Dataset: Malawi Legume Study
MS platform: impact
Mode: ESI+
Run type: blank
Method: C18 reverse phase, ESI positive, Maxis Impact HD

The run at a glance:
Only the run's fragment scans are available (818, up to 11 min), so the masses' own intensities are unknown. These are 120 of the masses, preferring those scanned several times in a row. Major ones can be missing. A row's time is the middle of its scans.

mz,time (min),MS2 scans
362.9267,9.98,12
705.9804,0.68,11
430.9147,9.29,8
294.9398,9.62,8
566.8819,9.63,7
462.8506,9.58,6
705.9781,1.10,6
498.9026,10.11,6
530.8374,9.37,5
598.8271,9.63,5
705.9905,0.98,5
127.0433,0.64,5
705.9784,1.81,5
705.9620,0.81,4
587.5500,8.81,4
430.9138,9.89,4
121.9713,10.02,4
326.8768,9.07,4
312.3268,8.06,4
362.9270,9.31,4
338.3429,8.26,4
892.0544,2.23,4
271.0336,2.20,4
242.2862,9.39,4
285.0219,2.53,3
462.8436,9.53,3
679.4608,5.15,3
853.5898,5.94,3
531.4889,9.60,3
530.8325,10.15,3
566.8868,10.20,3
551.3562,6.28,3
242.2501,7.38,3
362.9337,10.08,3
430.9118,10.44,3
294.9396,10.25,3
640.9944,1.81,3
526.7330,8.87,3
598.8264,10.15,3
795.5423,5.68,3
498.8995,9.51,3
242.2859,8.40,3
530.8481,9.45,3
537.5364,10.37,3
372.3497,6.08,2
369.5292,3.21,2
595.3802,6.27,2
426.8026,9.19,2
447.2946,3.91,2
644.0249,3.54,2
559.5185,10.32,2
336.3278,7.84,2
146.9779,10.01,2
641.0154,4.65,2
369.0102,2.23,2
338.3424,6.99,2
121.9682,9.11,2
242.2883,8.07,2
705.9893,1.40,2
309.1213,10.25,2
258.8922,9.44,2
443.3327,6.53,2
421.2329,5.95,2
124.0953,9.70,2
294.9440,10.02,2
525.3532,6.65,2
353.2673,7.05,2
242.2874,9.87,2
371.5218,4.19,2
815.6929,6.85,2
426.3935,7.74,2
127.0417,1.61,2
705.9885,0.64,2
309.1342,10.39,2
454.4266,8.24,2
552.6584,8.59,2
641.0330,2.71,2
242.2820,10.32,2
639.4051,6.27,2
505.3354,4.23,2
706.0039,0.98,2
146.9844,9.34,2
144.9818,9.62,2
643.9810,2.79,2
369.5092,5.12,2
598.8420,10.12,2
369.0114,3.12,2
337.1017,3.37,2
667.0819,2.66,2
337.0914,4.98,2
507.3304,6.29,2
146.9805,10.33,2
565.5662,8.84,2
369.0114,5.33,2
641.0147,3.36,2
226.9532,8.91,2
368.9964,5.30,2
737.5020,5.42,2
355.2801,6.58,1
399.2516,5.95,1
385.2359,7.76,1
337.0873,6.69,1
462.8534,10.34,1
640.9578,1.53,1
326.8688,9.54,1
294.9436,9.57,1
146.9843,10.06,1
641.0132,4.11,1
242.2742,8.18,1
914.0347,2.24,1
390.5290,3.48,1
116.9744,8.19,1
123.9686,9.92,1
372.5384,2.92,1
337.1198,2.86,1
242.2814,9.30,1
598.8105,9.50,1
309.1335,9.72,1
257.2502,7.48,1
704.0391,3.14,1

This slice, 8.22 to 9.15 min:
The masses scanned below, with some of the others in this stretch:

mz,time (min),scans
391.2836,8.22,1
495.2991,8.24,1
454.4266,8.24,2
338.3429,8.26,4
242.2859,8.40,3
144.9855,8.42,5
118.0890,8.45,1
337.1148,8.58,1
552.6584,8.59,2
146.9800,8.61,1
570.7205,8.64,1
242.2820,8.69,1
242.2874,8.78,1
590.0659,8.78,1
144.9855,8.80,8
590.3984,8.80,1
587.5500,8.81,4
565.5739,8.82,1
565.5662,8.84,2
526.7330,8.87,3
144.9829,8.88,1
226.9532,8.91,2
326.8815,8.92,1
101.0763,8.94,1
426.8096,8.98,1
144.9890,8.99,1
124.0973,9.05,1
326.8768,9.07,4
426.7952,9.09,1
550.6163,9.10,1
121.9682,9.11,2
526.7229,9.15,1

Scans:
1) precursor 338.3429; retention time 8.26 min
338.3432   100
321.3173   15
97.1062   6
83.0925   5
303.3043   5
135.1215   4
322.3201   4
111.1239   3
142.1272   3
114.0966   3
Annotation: Tentatively the lipid FA 22:1 amide (C22H43NO, [M+H]+).

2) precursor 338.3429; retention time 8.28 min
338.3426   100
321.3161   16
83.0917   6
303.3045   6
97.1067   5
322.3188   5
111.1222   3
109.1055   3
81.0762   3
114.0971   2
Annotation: Composition C22H44NO+; not identified further.

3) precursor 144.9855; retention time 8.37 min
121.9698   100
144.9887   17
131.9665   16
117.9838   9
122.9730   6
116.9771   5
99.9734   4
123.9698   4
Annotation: Reads as inorganic or metal-containing ion. Confidence 0.80.

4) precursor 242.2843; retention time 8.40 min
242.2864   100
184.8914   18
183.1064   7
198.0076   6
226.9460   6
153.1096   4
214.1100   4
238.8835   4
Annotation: Composition C16H36N+; not identified further.

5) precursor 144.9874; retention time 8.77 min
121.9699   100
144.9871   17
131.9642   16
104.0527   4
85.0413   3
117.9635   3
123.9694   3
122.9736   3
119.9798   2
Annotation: Reads as inorganic or metal-containing ion. Confidence 0.80.

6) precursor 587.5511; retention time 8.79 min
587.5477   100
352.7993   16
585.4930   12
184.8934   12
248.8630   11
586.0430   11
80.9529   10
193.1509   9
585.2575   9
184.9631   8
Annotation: Ion formula probably C36H72N2NaO2+. Another ion of the same compound would help confirm this.

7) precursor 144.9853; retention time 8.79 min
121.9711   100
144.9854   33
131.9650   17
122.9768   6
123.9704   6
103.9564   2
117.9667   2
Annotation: Ion formula probably C5H2N2NaS+. Some main peaks are unassigned, so the spectrum may be mixed.

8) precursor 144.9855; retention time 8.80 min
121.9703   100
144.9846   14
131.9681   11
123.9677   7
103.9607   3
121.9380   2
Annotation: Reads as inorganic or metal-containing ion. This scan alone may not settle the call. Confidence 0.76.

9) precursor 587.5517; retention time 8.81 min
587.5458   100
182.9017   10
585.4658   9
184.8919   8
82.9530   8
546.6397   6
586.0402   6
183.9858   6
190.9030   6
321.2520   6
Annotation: Ion formula probably C36H72N2NaO2+. Another ion of the same compound would help confirm this.

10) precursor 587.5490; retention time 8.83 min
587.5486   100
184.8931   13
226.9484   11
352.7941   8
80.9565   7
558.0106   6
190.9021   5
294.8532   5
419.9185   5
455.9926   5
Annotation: Ion formula probably C36H72N2NaO2+. Another ion of the same compound would help confirm this.

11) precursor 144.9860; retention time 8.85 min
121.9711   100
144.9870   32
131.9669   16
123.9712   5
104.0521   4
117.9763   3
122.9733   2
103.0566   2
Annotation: Reads as inorganic or metal-containing ion. Confidence 0.80.

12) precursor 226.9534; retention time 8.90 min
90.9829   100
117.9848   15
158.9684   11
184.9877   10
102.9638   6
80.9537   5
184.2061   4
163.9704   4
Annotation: Reads as salt cluster ion. Confidence 0.80.

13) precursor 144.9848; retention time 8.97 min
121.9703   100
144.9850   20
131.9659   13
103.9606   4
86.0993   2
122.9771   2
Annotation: Probably not a sample metabolite as such: chromium adduct ion, CrC2H7NO3+. Confidence 0.86.

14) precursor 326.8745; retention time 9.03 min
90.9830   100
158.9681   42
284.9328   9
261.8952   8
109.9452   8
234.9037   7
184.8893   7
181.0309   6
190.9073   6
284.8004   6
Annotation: Probably not a sample metabolite as such: salt cluster ion, C2H4O4Cl2F3Na3K+. This scan alone may not settle the call. Confidence 0.92.

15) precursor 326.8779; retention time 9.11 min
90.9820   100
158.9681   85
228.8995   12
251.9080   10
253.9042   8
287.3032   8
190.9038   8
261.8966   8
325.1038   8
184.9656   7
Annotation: Reads as inorganic or metal-containing ion. Confidence 0.80.

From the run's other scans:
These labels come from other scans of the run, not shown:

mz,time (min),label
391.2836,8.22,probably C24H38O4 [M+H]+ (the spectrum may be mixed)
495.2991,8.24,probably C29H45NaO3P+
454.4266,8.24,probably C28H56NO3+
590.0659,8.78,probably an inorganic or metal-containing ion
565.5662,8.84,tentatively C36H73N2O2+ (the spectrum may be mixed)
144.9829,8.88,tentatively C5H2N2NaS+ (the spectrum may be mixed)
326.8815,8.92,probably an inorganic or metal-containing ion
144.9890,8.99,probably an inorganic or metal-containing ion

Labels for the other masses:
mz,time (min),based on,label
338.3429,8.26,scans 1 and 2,"tentatively FA 22:1 amide, C22H43NO [M+H]+, usually a lab contaminant"
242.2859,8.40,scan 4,probably C16H36N+
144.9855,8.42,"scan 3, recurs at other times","probably an inorganic or metal-containing ion (perhaps background, or a peak's tail)"
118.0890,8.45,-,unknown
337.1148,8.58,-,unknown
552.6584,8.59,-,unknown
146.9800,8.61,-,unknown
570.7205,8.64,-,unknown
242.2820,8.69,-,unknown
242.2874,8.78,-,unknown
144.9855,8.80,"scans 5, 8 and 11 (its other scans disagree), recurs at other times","probably an inorganic or metal-containing ion (perhaps background, or a peak's tail)"
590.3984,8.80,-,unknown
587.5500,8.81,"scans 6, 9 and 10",tentatively C36H72N2NaO2+
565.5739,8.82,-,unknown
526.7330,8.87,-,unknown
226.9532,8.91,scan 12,probably a salt cluster ion
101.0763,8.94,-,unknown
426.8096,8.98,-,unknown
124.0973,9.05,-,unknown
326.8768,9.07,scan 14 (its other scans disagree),probably a salt cluster ion
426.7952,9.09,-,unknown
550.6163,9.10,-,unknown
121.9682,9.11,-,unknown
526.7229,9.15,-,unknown